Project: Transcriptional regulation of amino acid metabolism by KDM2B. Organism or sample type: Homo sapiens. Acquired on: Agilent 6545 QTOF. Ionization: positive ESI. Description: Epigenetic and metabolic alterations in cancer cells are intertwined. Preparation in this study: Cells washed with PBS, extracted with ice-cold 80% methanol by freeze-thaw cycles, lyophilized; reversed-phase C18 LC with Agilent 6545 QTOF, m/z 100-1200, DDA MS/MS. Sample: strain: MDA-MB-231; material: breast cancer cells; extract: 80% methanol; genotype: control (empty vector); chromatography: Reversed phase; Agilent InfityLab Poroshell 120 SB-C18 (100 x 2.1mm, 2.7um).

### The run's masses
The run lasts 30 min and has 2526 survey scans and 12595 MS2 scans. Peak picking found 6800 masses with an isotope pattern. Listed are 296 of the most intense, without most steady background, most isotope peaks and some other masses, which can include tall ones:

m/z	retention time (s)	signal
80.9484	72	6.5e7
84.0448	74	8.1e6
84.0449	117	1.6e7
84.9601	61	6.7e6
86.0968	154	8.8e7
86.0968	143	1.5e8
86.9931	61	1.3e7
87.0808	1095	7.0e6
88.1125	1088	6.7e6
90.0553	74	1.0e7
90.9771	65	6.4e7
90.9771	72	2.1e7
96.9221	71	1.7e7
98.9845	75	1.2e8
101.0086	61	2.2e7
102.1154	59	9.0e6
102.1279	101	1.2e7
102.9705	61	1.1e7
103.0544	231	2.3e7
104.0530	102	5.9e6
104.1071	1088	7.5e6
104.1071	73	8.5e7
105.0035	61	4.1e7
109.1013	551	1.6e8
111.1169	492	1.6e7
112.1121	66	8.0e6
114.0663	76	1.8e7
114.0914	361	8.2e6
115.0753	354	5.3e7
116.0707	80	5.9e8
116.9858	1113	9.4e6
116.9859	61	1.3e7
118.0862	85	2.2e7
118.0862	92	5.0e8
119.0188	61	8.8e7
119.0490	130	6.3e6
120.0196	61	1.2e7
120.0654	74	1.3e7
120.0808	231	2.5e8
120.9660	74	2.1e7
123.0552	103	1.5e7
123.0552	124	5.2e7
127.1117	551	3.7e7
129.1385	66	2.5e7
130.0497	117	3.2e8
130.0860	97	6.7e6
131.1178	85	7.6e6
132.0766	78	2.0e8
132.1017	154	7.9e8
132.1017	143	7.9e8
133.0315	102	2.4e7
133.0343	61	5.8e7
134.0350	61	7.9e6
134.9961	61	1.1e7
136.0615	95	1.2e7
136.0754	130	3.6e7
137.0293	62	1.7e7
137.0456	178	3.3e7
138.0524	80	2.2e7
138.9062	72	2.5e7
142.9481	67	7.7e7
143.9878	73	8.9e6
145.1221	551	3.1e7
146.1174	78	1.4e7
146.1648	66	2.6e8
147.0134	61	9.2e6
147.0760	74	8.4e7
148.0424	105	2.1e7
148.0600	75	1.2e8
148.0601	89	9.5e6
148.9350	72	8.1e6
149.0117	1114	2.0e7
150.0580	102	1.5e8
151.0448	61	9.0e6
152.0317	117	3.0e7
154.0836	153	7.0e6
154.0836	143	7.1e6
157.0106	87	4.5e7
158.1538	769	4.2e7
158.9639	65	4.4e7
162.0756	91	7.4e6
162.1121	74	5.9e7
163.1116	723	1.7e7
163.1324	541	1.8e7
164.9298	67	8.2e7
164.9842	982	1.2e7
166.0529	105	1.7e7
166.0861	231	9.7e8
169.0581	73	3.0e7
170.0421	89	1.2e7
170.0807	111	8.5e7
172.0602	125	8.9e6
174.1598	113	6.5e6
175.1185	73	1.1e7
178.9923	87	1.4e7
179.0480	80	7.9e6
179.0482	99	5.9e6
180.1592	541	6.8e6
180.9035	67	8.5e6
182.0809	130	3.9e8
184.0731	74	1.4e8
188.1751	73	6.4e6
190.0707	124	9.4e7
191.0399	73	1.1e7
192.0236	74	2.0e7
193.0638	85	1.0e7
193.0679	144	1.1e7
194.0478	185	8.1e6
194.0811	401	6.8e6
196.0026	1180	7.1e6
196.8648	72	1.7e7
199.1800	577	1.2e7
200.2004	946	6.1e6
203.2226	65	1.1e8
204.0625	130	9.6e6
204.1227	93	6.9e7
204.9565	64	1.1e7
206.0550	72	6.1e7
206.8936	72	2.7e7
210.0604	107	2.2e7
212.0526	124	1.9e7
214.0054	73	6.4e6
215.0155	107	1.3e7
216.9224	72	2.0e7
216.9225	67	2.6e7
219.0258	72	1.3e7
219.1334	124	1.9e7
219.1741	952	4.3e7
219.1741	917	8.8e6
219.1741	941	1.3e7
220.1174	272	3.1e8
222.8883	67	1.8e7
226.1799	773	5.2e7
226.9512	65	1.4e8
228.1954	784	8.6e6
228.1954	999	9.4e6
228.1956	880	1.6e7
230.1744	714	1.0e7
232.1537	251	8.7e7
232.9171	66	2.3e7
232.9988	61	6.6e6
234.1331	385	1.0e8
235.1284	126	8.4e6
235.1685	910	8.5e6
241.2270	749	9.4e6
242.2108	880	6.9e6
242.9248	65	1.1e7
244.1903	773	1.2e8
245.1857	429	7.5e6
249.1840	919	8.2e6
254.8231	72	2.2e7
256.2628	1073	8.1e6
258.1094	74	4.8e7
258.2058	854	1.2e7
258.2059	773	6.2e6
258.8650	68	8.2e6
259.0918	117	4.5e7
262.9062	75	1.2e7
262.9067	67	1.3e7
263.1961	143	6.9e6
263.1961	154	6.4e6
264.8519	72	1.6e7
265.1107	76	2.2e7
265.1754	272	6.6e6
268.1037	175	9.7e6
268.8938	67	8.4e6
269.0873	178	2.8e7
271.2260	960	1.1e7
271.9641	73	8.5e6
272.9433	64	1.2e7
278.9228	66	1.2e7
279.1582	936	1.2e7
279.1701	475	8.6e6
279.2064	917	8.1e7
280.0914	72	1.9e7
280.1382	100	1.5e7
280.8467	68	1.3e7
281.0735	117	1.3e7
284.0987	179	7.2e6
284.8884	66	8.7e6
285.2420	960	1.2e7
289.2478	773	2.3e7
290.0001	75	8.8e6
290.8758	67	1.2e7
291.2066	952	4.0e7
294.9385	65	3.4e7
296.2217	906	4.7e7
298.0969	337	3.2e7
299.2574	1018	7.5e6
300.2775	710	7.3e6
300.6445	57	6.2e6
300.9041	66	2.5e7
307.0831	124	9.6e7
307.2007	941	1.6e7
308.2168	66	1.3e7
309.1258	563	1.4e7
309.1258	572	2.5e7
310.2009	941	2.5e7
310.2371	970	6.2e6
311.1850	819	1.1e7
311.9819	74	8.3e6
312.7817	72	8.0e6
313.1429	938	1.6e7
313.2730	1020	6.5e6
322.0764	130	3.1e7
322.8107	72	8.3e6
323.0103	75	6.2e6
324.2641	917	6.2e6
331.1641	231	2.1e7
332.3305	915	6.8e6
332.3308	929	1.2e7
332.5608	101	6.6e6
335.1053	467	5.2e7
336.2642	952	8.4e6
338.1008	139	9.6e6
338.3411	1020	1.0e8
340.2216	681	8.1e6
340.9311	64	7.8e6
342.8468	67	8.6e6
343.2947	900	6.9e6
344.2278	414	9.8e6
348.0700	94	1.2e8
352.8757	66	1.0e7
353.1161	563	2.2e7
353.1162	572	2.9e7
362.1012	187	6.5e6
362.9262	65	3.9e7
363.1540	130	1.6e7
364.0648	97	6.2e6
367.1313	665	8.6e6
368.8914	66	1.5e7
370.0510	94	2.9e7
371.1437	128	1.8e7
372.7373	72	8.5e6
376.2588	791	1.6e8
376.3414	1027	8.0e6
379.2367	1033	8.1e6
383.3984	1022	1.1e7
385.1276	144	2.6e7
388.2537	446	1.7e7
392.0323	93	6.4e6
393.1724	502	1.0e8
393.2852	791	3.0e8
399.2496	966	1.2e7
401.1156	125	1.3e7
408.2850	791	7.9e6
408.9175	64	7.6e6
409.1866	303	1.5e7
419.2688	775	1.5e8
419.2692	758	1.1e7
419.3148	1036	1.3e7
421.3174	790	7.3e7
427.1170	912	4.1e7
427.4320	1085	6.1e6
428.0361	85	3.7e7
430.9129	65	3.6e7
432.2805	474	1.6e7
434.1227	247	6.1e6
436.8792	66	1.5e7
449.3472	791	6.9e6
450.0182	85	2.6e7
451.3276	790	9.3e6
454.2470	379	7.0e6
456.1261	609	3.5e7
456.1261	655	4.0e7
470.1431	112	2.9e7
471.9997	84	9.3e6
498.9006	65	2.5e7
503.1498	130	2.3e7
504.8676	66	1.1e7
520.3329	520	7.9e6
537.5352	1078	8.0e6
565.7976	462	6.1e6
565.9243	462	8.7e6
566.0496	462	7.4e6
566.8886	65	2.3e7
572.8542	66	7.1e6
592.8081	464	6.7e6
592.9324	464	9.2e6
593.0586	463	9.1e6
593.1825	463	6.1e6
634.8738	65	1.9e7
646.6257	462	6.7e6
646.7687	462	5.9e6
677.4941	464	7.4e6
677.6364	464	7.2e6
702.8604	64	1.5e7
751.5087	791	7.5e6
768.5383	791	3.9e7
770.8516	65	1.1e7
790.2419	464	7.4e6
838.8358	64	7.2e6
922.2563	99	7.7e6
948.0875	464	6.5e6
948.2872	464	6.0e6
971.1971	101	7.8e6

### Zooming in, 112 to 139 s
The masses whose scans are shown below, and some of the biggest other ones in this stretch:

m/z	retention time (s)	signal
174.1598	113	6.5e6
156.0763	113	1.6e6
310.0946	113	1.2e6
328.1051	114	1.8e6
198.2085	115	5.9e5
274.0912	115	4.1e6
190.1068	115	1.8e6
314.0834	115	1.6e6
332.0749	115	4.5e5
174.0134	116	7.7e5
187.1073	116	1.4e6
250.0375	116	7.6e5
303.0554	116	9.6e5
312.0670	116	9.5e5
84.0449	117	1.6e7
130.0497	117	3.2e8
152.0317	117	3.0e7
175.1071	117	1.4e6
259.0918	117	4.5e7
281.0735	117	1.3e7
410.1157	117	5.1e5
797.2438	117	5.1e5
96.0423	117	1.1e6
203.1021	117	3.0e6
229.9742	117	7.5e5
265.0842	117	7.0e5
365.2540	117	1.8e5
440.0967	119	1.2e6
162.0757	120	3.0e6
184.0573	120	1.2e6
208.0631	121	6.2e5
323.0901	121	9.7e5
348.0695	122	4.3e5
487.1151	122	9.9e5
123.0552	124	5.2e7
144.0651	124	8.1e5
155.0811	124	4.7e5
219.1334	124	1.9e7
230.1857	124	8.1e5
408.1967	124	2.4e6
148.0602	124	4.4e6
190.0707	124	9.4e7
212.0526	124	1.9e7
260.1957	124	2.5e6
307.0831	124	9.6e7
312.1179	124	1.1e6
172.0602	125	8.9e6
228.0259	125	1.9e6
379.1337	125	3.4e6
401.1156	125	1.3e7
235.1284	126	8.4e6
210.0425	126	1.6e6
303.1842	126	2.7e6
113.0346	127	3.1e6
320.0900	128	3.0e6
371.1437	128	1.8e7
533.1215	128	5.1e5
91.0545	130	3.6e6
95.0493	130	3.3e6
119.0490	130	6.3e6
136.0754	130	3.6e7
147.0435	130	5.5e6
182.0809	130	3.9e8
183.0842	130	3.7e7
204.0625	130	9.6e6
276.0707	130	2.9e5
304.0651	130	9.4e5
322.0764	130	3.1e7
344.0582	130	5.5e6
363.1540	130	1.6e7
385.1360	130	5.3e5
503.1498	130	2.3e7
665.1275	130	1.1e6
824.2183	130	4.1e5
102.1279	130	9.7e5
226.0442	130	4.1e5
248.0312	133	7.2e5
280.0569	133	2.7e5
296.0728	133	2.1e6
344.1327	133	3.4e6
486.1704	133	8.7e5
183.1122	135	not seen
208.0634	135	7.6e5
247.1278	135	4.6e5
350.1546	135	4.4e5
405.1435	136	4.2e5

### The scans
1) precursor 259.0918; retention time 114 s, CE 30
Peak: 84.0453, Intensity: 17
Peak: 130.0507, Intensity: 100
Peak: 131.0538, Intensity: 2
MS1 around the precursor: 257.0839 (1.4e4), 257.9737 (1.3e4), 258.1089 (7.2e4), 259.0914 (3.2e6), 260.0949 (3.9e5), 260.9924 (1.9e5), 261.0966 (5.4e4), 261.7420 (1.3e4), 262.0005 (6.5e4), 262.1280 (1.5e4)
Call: Composition C10H15N2O6+; not identified further. Class: Carboxylic acids and derivatives.
Peak assignments: 130.0507: C5H8NO3+; 84.0453: C4H6NO+

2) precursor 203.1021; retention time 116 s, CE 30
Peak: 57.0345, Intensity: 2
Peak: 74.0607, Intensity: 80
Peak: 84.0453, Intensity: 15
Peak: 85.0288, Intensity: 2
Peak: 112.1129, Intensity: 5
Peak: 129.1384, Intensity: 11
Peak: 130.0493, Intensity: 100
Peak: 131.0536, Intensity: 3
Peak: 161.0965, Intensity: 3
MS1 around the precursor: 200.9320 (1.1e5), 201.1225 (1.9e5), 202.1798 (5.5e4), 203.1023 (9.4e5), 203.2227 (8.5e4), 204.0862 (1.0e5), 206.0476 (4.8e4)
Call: Composition C8H15N2O4+; not identified further. This ion alone may not settle the call.
Peak assignments: 130.0493: C5H8NO3+; 112.1129: C7H14N+; 84.0453: C4H6NO+; 74.0607: C3H8NO+

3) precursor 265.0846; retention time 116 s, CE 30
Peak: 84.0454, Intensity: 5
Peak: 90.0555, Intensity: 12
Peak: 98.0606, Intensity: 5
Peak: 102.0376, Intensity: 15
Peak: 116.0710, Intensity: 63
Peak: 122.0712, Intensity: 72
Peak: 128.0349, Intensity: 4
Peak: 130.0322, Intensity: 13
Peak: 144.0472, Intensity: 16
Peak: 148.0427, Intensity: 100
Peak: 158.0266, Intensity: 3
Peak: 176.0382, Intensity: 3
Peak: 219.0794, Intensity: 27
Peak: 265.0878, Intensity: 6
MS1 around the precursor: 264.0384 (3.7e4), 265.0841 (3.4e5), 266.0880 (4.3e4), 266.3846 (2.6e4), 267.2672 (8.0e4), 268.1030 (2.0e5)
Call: C9H17N2O5S+; most likely C9H16N2O5S as [M+H]+. No structure assigned. Class: Carboxylic acids and derivatives.
Peak assignments: 265.0878: C9H17N2O5S+ (precursor); 148.0427: C5H10NO2S+; 144.0472: C6H10NOS+; 130.0322: C5H8NOS+; 116.0710: C5H10NO2+; 102.0376: C4H8NS+; 98.0606: C5H8NO+; 90.0555: C3H8NO2+; 84.0454: C4H6NO+
Possible structures for C9H16N2O5S [M+H]+ (probability): 0.12 CC(NC(=O)C(C)SCC(N)C(=O)O)C(=O)O (in silico); 0.88 other

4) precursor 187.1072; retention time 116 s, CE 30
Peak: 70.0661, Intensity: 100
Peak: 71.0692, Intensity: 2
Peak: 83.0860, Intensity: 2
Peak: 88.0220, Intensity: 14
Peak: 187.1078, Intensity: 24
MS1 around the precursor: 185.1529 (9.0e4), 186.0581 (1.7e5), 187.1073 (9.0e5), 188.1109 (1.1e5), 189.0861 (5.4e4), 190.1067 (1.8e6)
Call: C8H15N2O3+; most likely C8H14N2O3 as [M+H]+. No structure assigned. Class: Carboxylic acids and derivatives.
Peak assignments: 187.1078: C8H15N2O3+ (precursor); 70.0661: C4H8N+
Possible structures for C8H14N2O3 [M+H]+ (probability): 0.41 H-pro-ala-oh, CC(NC(=O)C1CCCN1)C(=O)O; 0.59 other

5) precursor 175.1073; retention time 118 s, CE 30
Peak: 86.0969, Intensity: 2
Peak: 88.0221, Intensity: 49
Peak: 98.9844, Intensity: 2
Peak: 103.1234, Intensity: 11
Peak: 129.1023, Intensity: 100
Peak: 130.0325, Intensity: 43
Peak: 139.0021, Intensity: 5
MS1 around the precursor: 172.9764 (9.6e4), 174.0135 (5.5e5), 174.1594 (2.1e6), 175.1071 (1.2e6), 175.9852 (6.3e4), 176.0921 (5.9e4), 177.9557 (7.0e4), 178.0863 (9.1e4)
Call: Composition C7H15N2O3+; not identified further. Class: Carboxylic acids and derivatives.
Peak assignments: 129.1023: C6H13N2O+; 103.1234: C5H15N2+
Possible structures for C7H14N2O3 [M+H]+ (probability): 0.07 Gly-Val, CC(C)C(NC(=O)CN)C(=O)O; 0.04 2-[(4-amino-4-oxobutan-2-yl)amino]propanoic acid, CC(CC(N)=O)NC(C)C(=O)O; 0.89 other

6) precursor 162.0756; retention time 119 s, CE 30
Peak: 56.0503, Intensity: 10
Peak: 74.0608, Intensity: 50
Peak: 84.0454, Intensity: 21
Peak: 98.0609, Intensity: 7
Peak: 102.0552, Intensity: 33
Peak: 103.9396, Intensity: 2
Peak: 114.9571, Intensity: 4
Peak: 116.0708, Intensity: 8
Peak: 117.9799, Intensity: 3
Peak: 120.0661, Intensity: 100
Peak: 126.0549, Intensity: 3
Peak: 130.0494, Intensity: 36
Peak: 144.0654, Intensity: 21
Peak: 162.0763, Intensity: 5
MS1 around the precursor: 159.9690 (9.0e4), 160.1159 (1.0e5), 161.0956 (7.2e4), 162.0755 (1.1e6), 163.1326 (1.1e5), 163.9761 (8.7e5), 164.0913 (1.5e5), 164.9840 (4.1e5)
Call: C6H12NO4+; most likely C6H11NO4 as [M+H]+. No structure assigned. Class: Carboxylic acids and derivatives.
Peak assignments: 162.0763: C6H12NO4+ (precursor); 144.0654: C6H10NO3+; 130.0494: C5H8NO3+; 120.0661: C4H10NO3+; 116.0708: C5H10NO2+; 102.0552: C4H8NO2+; 98.0609: C5H8NO+; 84.0454: C4H6NO+; 74.0608: C3H8NO+; 56.0503: C3H6N+
Possible structures for C6H11NO4 [M+H]+ (probability): 0.35 N-acetyl-threonine, CC(=O)NC(C(=O)O)C(C)O; 0.65 other

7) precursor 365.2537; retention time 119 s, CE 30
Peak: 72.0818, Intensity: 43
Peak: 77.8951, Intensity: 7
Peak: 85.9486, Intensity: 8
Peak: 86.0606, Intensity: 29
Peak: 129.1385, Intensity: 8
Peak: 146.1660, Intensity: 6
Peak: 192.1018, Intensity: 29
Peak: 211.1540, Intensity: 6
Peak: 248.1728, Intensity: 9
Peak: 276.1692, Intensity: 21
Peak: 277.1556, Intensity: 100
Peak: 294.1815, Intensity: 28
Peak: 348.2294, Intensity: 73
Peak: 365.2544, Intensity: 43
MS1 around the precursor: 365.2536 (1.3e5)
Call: Tentative composition C19H33N4O3+.
Peak assignments: 365.2544: C19H33N4O3+ (precursor); 348.2294: C19H30N3O3+; 294.1815: C15H24N3O3+; 277.1556: C15H21N2O3+; 192.1018: C11H14NO2+; 146.1660: C7H20N3+; 129.1385: C7H17N2+; 86.0606: C4H8NO+; 72.0818: C4H10N+

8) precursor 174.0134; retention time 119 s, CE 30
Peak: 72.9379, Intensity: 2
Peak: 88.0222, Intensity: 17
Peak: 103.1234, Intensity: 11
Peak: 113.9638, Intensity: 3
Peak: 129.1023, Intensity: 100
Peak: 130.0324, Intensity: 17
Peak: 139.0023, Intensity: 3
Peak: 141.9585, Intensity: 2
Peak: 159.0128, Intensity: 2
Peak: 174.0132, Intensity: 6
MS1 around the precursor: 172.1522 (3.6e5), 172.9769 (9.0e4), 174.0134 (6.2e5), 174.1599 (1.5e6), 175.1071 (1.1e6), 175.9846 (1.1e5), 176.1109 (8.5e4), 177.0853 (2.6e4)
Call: No formula scored well. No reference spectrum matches. The spectrum may be mixed.

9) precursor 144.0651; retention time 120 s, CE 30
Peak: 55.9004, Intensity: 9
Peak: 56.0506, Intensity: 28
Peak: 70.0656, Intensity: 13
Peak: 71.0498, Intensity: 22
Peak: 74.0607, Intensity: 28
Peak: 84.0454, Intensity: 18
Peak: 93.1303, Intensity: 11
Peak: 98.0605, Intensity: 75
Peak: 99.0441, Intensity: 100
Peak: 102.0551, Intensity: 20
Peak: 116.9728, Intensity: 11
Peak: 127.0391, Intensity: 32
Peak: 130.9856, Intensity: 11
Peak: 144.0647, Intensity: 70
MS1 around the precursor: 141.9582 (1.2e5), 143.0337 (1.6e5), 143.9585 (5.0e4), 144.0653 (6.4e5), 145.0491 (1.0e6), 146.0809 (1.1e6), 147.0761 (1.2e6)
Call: Composition C6H10NO3+; not identified further.
Peak assignments: 144.0647: C6H10NO3+ (precursor); 127.0391: C6H7O3+; 102.0551: C4H8NO2+; 99.0441: C5H7O2+; 98.0605: C5H8NO+; 84.0454: C4H6NO+; 74.0607: C3H8NO+; 71.0498: C4H7O+; 70.0656: C4H8N+; 56.0506: C3H6N+

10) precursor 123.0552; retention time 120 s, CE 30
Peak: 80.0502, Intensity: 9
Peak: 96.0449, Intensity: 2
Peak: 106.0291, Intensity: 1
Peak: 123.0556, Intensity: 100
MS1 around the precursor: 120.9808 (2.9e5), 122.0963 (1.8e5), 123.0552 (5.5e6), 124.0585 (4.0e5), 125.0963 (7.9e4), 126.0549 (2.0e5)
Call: C6H6N2O, seen as [M+H]+; assigned to Nicotinamide, NC(=O)c1cccnc1. Class: Pyridines and derivatives.
Peak assignments: 123.0556: C6H7N2O+ (precursor); 106.0291: C6H4NO+; 96.0449: C5H6NO+; 80.0502: C5H6N+
Possible structures for C6H6N2O [M+H]+ (probability): 0.91 Nicotinamide, NC(=O)c1cccnc1; 0.09 other

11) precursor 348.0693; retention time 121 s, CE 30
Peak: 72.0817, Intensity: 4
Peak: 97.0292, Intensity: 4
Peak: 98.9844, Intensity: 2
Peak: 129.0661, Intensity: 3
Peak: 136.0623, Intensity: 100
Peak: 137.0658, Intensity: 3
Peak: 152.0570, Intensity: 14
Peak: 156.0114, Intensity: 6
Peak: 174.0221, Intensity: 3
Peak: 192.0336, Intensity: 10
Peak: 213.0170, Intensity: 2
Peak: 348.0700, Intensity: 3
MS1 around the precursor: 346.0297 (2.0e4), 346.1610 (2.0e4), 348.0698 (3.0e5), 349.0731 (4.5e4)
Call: Formula C10H14N5O7P, ion [M+H]+. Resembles adenosine 5'-monophosphate (Nc1ncnc2c1ncn2C1OC(COP(=O)(O)O)C(O)C1O) but not peak for peak; possibly an isomer. Alternative with the same formula: 3'-AMP (Nc1ncnc2c1ncn2C1OC(CO)C(OP(=O)(O)O)C1O). Belongs to Nucleosides, nucleotides, and analogues / Purine nucleotides.
Peak assignments: 348.0700: C10H15N5O7P+ (precursor); 136.0623: C5H6N5+; 97.0292: C5H5O2+

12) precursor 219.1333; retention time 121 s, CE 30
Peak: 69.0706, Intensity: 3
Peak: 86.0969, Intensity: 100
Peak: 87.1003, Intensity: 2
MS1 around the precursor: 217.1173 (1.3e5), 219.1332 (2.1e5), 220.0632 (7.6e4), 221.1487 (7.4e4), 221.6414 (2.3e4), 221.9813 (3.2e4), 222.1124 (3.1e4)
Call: C9H19N2O4+; most likely C9H18N2O4 as [M+H]+. No structure assigned. Class: Carboxylic acids and derivatives.
Peak assignments: 86.0969: C5H12N+
Possible structures for C9H18N2O4 [M+H]+ (probability): 0.17 isoleucylserine, CCC(C)C(N)C(=O)NC(CO)C(=O)O; 0.83 other

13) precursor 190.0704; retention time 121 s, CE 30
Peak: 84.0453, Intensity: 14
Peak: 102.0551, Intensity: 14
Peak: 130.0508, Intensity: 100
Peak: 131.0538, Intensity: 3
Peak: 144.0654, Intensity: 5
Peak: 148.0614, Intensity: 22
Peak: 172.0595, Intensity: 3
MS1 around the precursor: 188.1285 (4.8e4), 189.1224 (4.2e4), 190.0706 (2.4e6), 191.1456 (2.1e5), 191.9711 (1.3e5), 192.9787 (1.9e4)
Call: C7H11NO5, seen as [M+H]+. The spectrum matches N-acetyl-dl-glutamic acid, CC(=O)NC(CCC(=O)O)C(=O)O (MSI level 2). (Organic acids and derivatives / Carboxylic acids and derivatives).
Peak assignments: 148.0614: C5H10NO4+; 144.0654: C6H10NO3+; 130.0508: C5H8NO3+ from *CC(NC(C)=O)C(=O)O; 102.0551: C4H8NO2+; 84.0453: C4H6NO+

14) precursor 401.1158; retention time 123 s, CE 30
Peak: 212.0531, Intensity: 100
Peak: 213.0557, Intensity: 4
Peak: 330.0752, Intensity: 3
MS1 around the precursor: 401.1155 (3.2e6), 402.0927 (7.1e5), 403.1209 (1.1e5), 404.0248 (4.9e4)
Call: Elutes with scan 13, and together they fit one molecule, C7H11NO5, as [M+H]+ there and [2M+Na]+ here. [2M+Na]+ of C7H11NO5; a weak lead is N-acetyl-dl-glutamic acid, CC(=O)NC(CCC(=O)O)C(=O)O or something close to it. Class: Carboxylic acids and derivatives. This ion alone may not settle the call.
Peak assignments: 212.0531: C7H11NNaO5+

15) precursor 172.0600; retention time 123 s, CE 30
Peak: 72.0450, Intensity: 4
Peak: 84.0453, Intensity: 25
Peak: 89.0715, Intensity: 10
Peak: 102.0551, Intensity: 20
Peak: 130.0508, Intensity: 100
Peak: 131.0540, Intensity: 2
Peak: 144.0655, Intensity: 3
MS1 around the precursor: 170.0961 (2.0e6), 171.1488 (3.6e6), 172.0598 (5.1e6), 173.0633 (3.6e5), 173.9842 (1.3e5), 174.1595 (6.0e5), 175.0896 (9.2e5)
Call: Elutes with scan 13, and together they fit one molecule, C7H11NO5, as [M+H]+ there and [M+H-H2O]+ here. That would make the ion C7H10NO4+.
Peak assignments: 130.0508: C5H8NO3+; 102.0551: C4H8NO2+; 84.0453: C4H6NO+

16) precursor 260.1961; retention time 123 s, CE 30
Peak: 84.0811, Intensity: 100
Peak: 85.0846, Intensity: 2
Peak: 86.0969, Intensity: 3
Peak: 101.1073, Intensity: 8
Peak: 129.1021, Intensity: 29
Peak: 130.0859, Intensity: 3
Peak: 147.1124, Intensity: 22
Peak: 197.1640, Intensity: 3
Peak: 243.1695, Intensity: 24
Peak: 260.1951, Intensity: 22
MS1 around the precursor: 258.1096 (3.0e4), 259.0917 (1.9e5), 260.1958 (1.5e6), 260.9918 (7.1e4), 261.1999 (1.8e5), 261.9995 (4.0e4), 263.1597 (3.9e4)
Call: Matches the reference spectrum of H-Lys-Leu-OH. Formula C12H25N3O3, ion [M+H]+, structure CC(C)CC(NC(=O)C(N)CCCCN)C(=O)O. The spectrum does not separate it from Lysyl-Isoleucine (CCC(C)C(NC(=O)C(N)CCCCN)C(=O)O). Compound class: Organic acids and derivatives > Carboxylic acids and derivatives.
Peak assignments: 260.1951: C12H26N3O3+ (precursor); 147.1124: C6H15N2O2+; 130.0859: C6H12NO2+; 129.1021: C6H13N2O+; 101.1073: C5H13N2+; 86.0969: C5H12N+; 84.0811: C5H10N+

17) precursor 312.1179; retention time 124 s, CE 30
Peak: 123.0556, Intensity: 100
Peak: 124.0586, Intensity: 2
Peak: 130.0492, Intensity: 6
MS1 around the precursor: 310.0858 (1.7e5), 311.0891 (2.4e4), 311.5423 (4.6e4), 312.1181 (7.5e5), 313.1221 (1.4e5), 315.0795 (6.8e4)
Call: Small ions: 123.0556 C6H7N2O+. Candidate ion formulas, none certain: C13H18N3O6+, score 0.73. If right, neutral C13H17N3O6, [M+H]+. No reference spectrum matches.

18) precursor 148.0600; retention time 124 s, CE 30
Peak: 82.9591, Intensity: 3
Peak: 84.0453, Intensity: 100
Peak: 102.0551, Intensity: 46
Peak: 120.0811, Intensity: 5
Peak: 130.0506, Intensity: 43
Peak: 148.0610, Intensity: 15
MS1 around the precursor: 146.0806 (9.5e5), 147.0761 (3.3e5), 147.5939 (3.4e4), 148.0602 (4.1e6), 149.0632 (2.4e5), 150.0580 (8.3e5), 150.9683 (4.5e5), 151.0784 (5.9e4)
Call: Composition C5H10NO4+; not identified further. Class: Carboxylic acids and derivatives. May be an in-source fragment.
Peak assignments: 148.0610: C5H10NO4+ (precursor); 130.0506: C5H8NO3+; 102.0551: C4H8NO2+; 84.0453: C4H6NO+

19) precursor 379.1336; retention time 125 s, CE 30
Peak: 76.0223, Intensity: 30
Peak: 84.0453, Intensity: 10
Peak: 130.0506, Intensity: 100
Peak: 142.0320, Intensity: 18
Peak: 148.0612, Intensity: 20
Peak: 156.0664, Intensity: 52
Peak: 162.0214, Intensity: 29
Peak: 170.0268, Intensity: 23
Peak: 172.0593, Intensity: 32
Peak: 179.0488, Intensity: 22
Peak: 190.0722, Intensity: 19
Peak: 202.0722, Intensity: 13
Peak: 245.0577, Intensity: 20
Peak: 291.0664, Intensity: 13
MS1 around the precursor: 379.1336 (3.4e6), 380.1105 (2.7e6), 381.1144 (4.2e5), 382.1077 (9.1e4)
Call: Comes out with scan 13, and together they fit one molecule, C7H11NO5, as [M+H]+ there and [2M+H]+ here. So this ion is probably C14H23N2O10+.
Peak assignments: 202.0722: C8H12NO5+; 190.0722: C7H12NO5+; 179.0488: C13H7O+; 156.0664: C7H10NO3+; 148.0612: C5H10NO4+; 130.0506: C5H8NO3+; 84.0453: C4H6NO+

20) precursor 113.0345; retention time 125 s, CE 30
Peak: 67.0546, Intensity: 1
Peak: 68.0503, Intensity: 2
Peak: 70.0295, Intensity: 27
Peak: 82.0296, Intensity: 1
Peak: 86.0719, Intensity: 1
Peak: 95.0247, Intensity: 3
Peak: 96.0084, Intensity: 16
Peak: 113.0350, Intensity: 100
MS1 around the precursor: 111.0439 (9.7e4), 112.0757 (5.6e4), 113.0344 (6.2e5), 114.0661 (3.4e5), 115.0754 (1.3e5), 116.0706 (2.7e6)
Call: Composition C4H5N2O2+; not identified further. Class: Diazines.
Peak assignments: 113.0350: C4H5N2O2+ (precursor); 96.0084: C4H2NO2+; 95.0247: C4H3N2O+; 70.0295: C3H4NO+

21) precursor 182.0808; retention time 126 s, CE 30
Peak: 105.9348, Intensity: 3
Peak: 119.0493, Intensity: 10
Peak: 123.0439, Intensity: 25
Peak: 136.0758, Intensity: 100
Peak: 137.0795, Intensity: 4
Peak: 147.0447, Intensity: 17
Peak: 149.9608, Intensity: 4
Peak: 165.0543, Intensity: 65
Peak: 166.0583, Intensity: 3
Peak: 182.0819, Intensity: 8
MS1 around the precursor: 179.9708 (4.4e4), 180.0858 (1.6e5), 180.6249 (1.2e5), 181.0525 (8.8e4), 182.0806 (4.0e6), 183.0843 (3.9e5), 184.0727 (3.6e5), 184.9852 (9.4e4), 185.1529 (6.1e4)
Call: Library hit: Tyrosine; C9H11NO3; [M+H]+; NC(Cc1ccc(O)cc1)C(=O)O. Compound class: Organic acids and derivatives > Carboxylic acids and derivatives.
Peak assignments: 182.0819: C9H12NO3+ (precursor); 165.0543: C9H9O3+; 147.0447: C9H7O2+; 136.0758: C8H10NO+; 123.0439: C7H7O2+; 119.0493: C8H7O+

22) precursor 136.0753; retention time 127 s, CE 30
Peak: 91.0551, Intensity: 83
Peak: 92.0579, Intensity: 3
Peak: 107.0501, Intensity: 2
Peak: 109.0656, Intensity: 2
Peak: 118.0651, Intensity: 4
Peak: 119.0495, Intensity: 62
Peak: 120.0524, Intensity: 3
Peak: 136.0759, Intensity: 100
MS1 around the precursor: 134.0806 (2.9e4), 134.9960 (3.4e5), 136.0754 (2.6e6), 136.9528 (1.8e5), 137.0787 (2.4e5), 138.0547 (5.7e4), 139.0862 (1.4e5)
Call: Appears at about the same time as scan 21, which has this ion among its fragments, so it may be a piece broken off in the ion source. Going by this scan only: Composition C8H10NO+; not identified further. May be an in-source fragment.
Peak assignments: 136.0759: C8H10NO+ (precursor); 119.0495: C8H7O+; 118.0651: C8H8N+; 91.0551: C7H7+

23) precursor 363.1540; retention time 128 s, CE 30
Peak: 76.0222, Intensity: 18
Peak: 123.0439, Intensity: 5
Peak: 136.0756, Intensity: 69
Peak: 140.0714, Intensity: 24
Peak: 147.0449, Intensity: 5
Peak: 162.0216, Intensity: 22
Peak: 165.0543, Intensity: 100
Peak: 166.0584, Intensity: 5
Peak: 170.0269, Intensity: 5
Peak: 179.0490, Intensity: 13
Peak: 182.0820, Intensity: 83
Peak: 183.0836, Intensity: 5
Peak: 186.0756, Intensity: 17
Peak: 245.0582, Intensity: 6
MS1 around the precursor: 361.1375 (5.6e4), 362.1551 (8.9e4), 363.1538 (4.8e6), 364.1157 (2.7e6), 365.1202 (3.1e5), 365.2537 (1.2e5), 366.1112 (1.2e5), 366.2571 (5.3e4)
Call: Appears at about the same time as scan 21, and the two masses fit one molecule, C9H11NO3, as [M+H]+ there and [2M+H]+ here. That would make the ion C18H23N2O6+.
Peak assignments: 182.0820: C9H12NO3+; 179.0490: C13H7O+; 165.0543: C9H9O3+; 147.0449: C9H7O2+; 140.0714: C7H10NO2+; 136.0756: C8H10NO+; 123.0439: C7H7O2+

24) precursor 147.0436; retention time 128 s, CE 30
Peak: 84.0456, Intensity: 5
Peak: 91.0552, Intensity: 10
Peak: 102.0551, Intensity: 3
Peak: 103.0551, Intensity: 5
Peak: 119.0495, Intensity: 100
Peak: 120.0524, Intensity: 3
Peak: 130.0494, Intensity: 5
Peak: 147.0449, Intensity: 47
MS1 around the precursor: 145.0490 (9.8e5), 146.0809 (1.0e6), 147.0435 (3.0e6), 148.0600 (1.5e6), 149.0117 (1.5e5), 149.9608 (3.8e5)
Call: Composition C9H7O2+; not identified further. May be an in-source fragment.
Peak assignments: 147.0449: C9H7O2+ (precursor); 119.0495: C8H7O+; 103.0551: C8H7+; 91.0552: C7H7+

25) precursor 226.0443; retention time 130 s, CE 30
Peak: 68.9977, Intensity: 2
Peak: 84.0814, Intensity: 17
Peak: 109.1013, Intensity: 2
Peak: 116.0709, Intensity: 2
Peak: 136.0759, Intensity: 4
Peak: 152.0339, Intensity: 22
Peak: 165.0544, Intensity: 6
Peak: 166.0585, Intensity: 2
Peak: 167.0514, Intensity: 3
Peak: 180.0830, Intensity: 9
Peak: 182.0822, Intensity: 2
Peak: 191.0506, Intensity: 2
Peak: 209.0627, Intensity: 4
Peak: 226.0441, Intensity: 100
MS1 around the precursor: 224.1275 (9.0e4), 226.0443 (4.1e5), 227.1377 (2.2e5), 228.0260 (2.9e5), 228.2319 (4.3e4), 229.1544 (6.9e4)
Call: Elutes with scan 21, and together they fit one molecule, C9H11NO3, as [M+H]+ there and [M+2Na-H]+ here. Going by this scan only: No formula scored well. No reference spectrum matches.

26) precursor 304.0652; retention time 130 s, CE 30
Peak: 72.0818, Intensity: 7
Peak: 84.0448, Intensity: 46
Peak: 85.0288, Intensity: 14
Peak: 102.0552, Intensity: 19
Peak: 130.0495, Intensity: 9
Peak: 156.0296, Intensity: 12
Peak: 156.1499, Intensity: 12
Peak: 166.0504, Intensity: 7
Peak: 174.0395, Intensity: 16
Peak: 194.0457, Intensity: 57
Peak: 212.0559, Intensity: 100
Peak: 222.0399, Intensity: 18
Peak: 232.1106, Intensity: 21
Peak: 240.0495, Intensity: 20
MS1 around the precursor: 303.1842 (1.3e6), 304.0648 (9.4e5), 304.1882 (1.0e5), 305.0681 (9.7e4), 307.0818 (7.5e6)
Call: Composition C11H14NO9+; not identified further. Class: Carboxylic acids and derivatives.
Peak assignments: 222.0399: C10H8NO5+; 212.0559: C9H10NO5+; 194.0457: C9H8NO4+; 174.0395: C6H8NO5+; 166.0504: C8H8NO3+; 156.0296: C6H6NO4+; 130.0495: C5H8NO3+; 102.0552: C4H8NO2+; 85.0288: C4H5O2+; 84.0448: C4H6NO+; 72.0818: C4H10N+
Possible structures (probability): 0.17 O=C(O)CCC(C(=O)O)N1C(=O)CC(O)(CC(=O)O)C1=O as [M+H]+; 0.07 O=C(O)CCC(NC(=O)CC(O)(CC(=O)O)C(=O)O)C(=O)O as [M+H-H2O]+; 0.76 other

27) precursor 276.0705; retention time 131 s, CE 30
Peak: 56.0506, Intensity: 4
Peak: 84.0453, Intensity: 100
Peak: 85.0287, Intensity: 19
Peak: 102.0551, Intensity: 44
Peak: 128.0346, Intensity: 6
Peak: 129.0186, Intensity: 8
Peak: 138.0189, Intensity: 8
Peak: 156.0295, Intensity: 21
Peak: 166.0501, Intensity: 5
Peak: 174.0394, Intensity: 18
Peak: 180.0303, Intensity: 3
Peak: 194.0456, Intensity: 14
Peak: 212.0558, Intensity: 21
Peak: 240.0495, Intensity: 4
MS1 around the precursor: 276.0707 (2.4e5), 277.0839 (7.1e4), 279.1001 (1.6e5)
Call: Composition C10H14NO8+; not identified further. Class: Carboxylic acids and derivatives.
Peak assignments: 212.0558: C9H10NO5+; 194.0456: C9H8NO4+; 174.0394: C6H8NO5+; 166.0501: C8H8NO3+; 156.0295: C6H6NO4+; 138.0189: C6H4NO3+; 129.0186: C5H5O4+; 128.0346: C5H6NO3+; 102.0551: C4H8NO2+; 85.0287: C4H5O2+; 84.0453: C4H6NO+

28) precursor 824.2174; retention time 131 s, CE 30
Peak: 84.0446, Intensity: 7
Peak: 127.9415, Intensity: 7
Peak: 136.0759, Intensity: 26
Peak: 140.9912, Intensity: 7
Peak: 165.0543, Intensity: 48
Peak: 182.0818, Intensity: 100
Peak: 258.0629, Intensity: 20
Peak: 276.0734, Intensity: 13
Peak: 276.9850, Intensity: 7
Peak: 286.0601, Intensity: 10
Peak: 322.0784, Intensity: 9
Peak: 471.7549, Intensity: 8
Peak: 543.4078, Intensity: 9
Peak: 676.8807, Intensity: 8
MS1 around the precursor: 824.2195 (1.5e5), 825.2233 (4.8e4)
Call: Small ions: 136.0759 C8H10NO+, 84.0446 C4H6NO+. No formula scored well. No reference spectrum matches.

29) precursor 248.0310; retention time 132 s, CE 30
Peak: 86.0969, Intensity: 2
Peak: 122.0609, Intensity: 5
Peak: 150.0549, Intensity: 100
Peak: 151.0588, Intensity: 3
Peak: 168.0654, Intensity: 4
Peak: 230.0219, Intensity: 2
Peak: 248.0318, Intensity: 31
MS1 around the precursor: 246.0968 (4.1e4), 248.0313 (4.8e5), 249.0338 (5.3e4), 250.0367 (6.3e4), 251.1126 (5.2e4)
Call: Putatively Pyridoxal 5'-phosphate (C8H10NO6P, [M+H]+): O=Cc1c(COP(=O)(O)O)cnc(C)c1O. Compound class: Organoheterocyclic compounds > Pyridines and derivatives.
Peak assignments: 248.0318: C8H11NO6P+ (precursor); 230.0219: C8H9NO5P+; 168.0654: C8H10NO3+ from *OCc1cnc(C)c(O)c1C=O; 150.0549: C8H8NO2+ from *Cc1cnc(C)c(O)c1C=O; 122.0609: C7H8NO+

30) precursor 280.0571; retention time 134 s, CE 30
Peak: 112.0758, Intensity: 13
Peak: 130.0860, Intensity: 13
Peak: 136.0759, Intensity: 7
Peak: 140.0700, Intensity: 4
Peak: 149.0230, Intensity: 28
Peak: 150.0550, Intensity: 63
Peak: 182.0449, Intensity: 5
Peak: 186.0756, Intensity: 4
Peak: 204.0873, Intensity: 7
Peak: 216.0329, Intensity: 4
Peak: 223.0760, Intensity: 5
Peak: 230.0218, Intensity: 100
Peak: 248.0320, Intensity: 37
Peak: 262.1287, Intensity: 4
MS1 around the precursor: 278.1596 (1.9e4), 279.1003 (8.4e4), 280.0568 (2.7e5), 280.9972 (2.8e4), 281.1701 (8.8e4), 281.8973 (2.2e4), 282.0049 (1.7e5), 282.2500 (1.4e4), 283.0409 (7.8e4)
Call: Neutral losses: CH4O to 248.0320. Small ions: 150.0550 C8H8NO2+, 136.0759 C8H10NO+, 112.0758 C6H10NO+. Candidate ion formulas, none certain: C9H15NO7P+, score 0.38. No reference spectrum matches.

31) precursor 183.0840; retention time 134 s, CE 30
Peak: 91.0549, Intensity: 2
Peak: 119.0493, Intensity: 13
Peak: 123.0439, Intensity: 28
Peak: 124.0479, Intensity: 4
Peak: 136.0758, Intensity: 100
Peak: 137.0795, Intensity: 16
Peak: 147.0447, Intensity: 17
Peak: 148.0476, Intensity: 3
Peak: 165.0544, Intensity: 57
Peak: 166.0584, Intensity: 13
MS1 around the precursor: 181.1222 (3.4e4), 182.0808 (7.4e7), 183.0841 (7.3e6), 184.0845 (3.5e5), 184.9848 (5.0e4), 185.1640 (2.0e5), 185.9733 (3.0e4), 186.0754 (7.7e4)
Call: [M+H]+ of C9H11NO3, probably Tyrosine, NC(Cc1ccc(O)cc1)C(=O)O. Class: Carboxylic acids and derivatives. What was isolated is the M+1 isotope of that ion.

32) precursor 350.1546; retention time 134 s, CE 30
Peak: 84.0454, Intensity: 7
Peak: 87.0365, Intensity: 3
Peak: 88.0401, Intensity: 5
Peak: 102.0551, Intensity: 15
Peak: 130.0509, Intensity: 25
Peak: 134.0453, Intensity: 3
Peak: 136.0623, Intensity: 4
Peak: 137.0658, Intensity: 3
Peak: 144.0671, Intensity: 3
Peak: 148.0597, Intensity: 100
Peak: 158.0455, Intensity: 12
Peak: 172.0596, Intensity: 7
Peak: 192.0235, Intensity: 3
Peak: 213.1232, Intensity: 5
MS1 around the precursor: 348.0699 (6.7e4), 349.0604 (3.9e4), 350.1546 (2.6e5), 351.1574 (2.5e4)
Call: Small ions: 158.0455 C6H8NO4+, 102.0551 C4H8NO2+, 88.0401 C3H6NO2+. No formula scored well. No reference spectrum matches.

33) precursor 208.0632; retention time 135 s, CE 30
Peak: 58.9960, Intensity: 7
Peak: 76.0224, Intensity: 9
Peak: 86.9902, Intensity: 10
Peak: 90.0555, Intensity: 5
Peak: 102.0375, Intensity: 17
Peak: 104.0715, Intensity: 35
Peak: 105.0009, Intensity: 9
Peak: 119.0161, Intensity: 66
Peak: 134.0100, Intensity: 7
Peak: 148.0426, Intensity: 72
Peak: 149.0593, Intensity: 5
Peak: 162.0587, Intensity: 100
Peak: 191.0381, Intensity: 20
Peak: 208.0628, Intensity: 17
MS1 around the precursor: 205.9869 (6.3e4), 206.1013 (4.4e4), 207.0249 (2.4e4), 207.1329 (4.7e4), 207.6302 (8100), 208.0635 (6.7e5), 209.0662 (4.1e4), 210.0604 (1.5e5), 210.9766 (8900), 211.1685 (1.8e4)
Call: Composition C7H14NO4S+; not identified further. Class: Carboxylic acids and derivatives.
Peak assignments: 208.0628: C7H14NO4S+ (precursor); 191.0381: C7H11O4S+; 162.0587: C6H12NO2S+; 148.0426: C5H10NO2S+; 119.0161: C4H7O2S+; 105.0009: C3H5O2S+; 104.0715: C4H10NO2+; 102.0375: C4H8NS+; 90.0555: C3H8NO2+; 86.9902: C3H3OS+; 76.0224: C2H6NS+; 58.9960: C2H3S+

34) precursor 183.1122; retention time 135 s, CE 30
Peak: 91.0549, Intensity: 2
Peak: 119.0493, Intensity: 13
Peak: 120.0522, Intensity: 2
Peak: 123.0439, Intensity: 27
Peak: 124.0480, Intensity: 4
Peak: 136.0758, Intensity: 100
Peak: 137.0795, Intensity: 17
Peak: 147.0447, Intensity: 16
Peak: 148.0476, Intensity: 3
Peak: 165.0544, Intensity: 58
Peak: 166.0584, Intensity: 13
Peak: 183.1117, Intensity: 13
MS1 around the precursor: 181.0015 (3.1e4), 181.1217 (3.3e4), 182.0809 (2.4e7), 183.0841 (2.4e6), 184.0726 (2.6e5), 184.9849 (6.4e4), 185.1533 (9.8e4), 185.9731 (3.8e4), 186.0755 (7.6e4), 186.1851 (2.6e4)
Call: Tentative composition C9H15N2O2+.
Peak assignments: 183.1117: C9H15N2O2+ (precursor); 136.0758: C8H10NO+; 123.0439: C7H7O2+; 119.0493: C8H7O+

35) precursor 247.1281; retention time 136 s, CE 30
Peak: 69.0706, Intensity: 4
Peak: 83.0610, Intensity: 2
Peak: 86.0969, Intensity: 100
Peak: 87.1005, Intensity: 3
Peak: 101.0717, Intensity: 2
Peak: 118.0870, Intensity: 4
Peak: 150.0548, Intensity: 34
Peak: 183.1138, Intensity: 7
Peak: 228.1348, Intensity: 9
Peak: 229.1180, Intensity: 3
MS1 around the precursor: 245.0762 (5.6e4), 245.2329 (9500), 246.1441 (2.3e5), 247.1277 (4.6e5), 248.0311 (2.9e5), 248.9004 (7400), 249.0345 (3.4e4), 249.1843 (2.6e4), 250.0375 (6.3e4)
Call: C10H19N2O5+; most likely C10H18N2O5 as [M+H]+. No structure assigned. Class: Carboxylic acids and derivatives.
Peak assignments: 183.1138: C9H15N2O2+; 150.0548: C8H8NO2+; 118.0870: C5H12NO2+; 86.0969: C5H12N+
Possible structures for C10H18N2O5 [M+H]+ (probability): 0.14 Ile-Asp, CCC(C)C(N)C(=O)NC(CC(=O)O)C(=O)O; 0.12 Leu-Asp, CC(C)CC(N)C(=O)NC(CC(=O)O)C(=O)O; 0.03 Asp-Ile, CCC(C)C(NC(=O)C(N)CC(=O)O)C(=O)O; 0.71 other

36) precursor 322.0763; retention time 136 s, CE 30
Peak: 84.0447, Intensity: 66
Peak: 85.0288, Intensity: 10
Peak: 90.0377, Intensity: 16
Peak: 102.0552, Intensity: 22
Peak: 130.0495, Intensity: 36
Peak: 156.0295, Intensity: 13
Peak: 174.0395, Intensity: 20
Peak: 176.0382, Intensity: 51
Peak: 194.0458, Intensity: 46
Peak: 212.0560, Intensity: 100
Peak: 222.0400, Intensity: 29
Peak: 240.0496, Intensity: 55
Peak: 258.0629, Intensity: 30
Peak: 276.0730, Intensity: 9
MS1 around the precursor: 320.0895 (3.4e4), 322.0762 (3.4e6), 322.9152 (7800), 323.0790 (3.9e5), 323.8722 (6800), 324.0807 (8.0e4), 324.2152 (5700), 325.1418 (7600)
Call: C11H16NO10+; most likely C11H15NO10 as [M+H]+. No structure assigned. Class: Carboxylic acids and derivatives.
Peak assignments: 276.0730: C10H14NO8+; 222.0400: C10H8NO5+; 212.0560: C9H10NO5+; 194.0458: C9H8NO4+; 174.0395: C6H8NO5+; 156.0295: C6H6NO4+; 130.0495: C5H8NO3+; 102.0552: C4H8NO2+; 85.0288: C4H5O2+; 84.0447: C4H6NO+

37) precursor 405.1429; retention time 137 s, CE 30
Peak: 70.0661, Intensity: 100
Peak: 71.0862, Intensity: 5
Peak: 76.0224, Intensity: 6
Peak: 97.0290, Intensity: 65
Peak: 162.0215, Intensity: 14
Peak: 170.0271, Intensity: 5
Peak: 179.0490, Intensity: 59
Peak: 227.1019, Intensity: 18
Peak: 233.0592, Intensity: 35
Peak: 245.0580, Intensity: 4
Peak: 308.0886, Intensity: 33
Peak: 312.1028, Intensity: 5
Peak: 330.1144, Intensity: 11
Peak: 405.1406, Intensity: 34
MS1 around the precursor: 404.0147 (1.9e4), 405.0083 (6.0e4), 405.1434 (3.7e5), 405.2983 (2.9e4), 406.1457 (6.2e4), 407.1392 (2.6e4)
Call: C15H25N4O7S+; most likely C15H24N4O7S as [M+H]+. No structure assigned. Class: Carboxylic acids and derivatives.
Peak assignments: 405.1406: C15H25N4O7S+ (precursor); 312.1028: C13H18N3O4S+; 308.0886: C13H14N3O6+; 233.0592: C8H13N2O4S+; 170.0271: C7H8NO2S+; 97.0290: C5H5O2+; 76.0224: C2H6NS+; 71.0862: C5H11+; 70.0661: C4H8N+
Possible structures for C15H24N4O7S [M+H]+ (probability): 0.22 O=C(O)CNC(=O)C(CS)NC(=O)CCC(NC(=O)C1CCCN1)C(=O)O (in silico); 0.78 other

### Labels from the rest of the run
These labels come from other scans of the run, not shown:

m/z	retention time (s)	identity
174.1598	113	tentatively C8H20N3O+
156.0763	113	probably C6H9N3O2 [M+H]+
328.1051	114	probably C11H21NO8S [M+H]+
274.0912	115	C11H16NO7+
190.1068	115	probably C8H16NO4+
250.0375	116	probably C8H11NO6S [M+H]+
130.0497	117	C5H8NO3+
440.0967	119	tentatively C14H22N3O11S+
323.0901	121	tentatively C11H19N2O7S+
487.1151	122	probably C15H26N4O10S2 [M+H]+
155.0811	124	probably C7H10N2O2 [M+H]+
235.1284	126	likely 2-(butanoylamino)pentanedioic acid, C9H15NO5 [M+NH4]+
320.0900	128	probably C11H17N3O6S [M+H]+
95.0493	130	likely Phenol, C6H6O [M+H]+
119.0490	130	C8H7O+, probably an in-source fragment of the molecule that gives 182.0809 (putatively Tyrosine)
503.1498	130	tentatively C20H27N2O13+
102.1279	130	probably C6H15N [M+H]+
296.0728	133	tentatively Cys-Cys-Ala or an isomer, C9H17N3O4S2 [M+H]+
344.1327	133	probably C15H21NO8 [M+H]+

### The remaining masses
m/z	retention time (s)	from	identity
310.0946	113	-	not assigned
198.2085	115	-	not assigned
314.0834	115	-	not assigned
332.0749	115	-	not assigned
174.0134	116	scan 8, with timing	probably [M+2Na-H]+ of the molecule that gives 130.0497 (C5H7NO3)
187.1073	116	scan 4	probably C8H14N2O3 [M+H]+
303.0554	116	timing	probably [M+2Na-H]+ of the molecule that gives 259.0918 (C10H14N2O6)
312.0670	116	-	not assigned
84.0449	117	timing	probably an in-source fragment of the molecule that gives 259.0918 (C10H14N2O6)
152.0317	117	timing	probably [M+Na]+ of the molecule that gives 130.0497 (C5H7NO3)
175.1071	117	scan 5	C7H15N2O3+
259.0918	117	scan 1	C10H15N2O6+, which with 281.0735, 303.0554 and 84.0449 fits [M+H]+ of C10H14N2O6
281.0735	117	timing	probably [M+Na]+ of the molecule that gives 259.0918 (C10H14N2O6)
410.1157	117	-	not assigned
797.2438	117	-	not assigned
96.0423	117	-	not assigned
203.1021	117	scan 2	probably C8H15N2O4+
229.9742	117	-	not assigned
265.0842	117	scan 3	probably C9H16N2O5S [M+H]+
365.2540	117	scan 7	tentatively C19H33N4O3+
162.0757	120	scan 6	probably C6H11NO4 [M+H]+
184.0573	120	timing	probably [M+Na]+ of the molecule that gives 162.0757 (C6H11NO4)
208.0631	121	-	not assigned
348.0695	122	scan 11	tentatively adenosine 5'-monophosphate or an isomer, C10H14N5O7P [M+H]+
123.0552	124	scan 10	Nicotinamide, C6H6N2O [M+H]+
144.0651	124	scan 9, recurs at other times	C6H10NO3+ (perhaps background, or a peak's tail)
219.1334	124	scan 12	probably C9H18N2O4 [M+H]+
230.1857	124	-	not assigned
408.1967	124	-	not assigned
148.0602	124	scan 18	C5H10NO4+
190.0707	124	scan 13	putatively N-acetyl-dl-glutamic acid, C7H11NO5 [M+H]+
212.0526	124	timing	probably [M+Na]+ of the molecule that gives 190.0707 (putatively N-acetyl-dl-glutamic acid)
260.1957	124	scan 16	putatively H-Lys-Leu-OH or an isomer, C12H25N3O3 [M+H]+
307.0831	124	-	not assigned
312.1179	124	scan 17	not assigned
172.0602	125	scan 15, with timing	probably [M+H-H2O]+ of the molecule that gives 190.0707 (putatively N-acetyl-dl-glutamic acid)
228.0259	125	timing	probably [M+K]+ of the molecule that gives 190.0707 (putatively N-acetyl-dl-glutamic acid)
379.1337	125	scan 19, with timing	probably [2M+H]+ of the molecule that gives 190.0707 (putatively N-acetyl-dl-glutamic acid)
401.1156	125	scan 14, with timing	probably [2M+Na]+ of the molecule that gives 190.0707 (putatively N-acetyl-dl-glutamic acid)
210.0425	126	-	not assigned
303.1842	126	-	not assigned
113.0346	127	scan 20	C4H5N2O2+
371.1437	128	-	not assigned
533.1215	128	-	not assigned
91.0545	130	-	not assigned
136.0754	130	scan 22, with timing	C8H10NO+, probably an in-source fragment of the molecule that gives 182.0809 (putatively Tyrosine)
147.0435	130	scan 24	C9H7O2+
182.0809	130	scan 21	putatively Tyrosine, C9H11NO3 [M+H]+
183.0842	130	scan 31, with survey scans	probably an isotope peak of 182.0809
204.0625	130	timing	probably [M+Na]+ of the molecule that gives 182.0809 (putatively Tyrosine)
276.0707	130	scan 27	C10H14NO8+
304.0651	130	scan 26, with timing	probably [M+H-H2O]+ of the molecule that gives 322.0764 (C11H15NO10)
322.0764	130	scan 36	probably C11H15NO10 [M+H]+
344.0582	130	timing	probably [M+Na]+ of the molecule that gives 322.0764 (C11H15NO10)
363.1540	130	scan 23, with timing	probably [2M+H]+ of the molecule that gives 182.0809 (putatively Tyrosine)
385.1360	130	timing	probably [2M+Na]+ of the molecule that gives 182.0809 (putatively Tyrosine)
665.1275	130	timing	probably [2M+Na]+ of the molecule that gives 322.0764 (C11H15NO10)
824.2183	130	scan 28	not assigned
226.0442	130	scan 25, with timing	probably [M+2Na-H]+ of the molecule that gives 182.0809 (putatively Tyrosine)
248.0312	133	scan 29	putatively Pyridoxal 5'-phosphate, C8H10NO6P [M+H]+
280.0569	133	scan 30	not assigned
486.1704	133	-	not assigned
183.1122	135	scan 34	tentatively C9H15N2O2+ (not in the survey scan, so doubtful)
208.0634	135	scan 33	C7H14NO4S+
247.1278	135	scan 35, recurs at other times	probably C10H18N2O5 [M+H]+ (perhaps background, or a peak's tail)
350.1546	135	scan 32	not assigned
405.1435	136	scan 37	probably C15H24N4O7S [M+H]+

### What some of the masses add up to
- At 117 s, 4 masses probably come from one molecule, C10H14N2O6: 259.0918 [M+H]+, 281.0735 [M+Na]+, 303.0554 [M+2Na-H]+ and 84.0449 fragment.
- At 117 s, 3 masses probably come from one molecule, C5H7NO3: 130.0497 [M+H]+, 152.0317 [M+Na]+ and 174.0134 [M+2Na-H]+.
- At 120 s, 2 masses probably come from one molecule, C6H11NO4: 162.0757 [M+H]+ and 184.0573 [M+Na]+.
- At 124 s, 6 masses probably come from one molecule, putatively N-acetyl-dl-glutamic acid (C7H11NO5): 190.0707 [M+H]+, 212.0526 [M+Na]+, 228.0259 [M+K]+, 172.0602 [M+H-H2O]+, 379.1337 [2M+H]+ and 401.1156 [2M+Na]+.
- At 130 s, 7 masses probably come from one molecule, putatively Tyrosine (C9H11NO3): 182.0809 [M+H]+, 204.0625 [M+Na]+, 226.0442 [M+2Na-H]+, 363.1540 [2M+H]+, 385.1360 [2M+Na]+, 119.0490 fragment and 136.0754 fragment.
- At 130 s, 4 masses probably come from one molecule, C11H15NO10: 322.0764 [M+H]+, 344.0582 [M+Na]+, 304.0651 [M+H-H2O]+ and 665.1275 [2M+Na]+.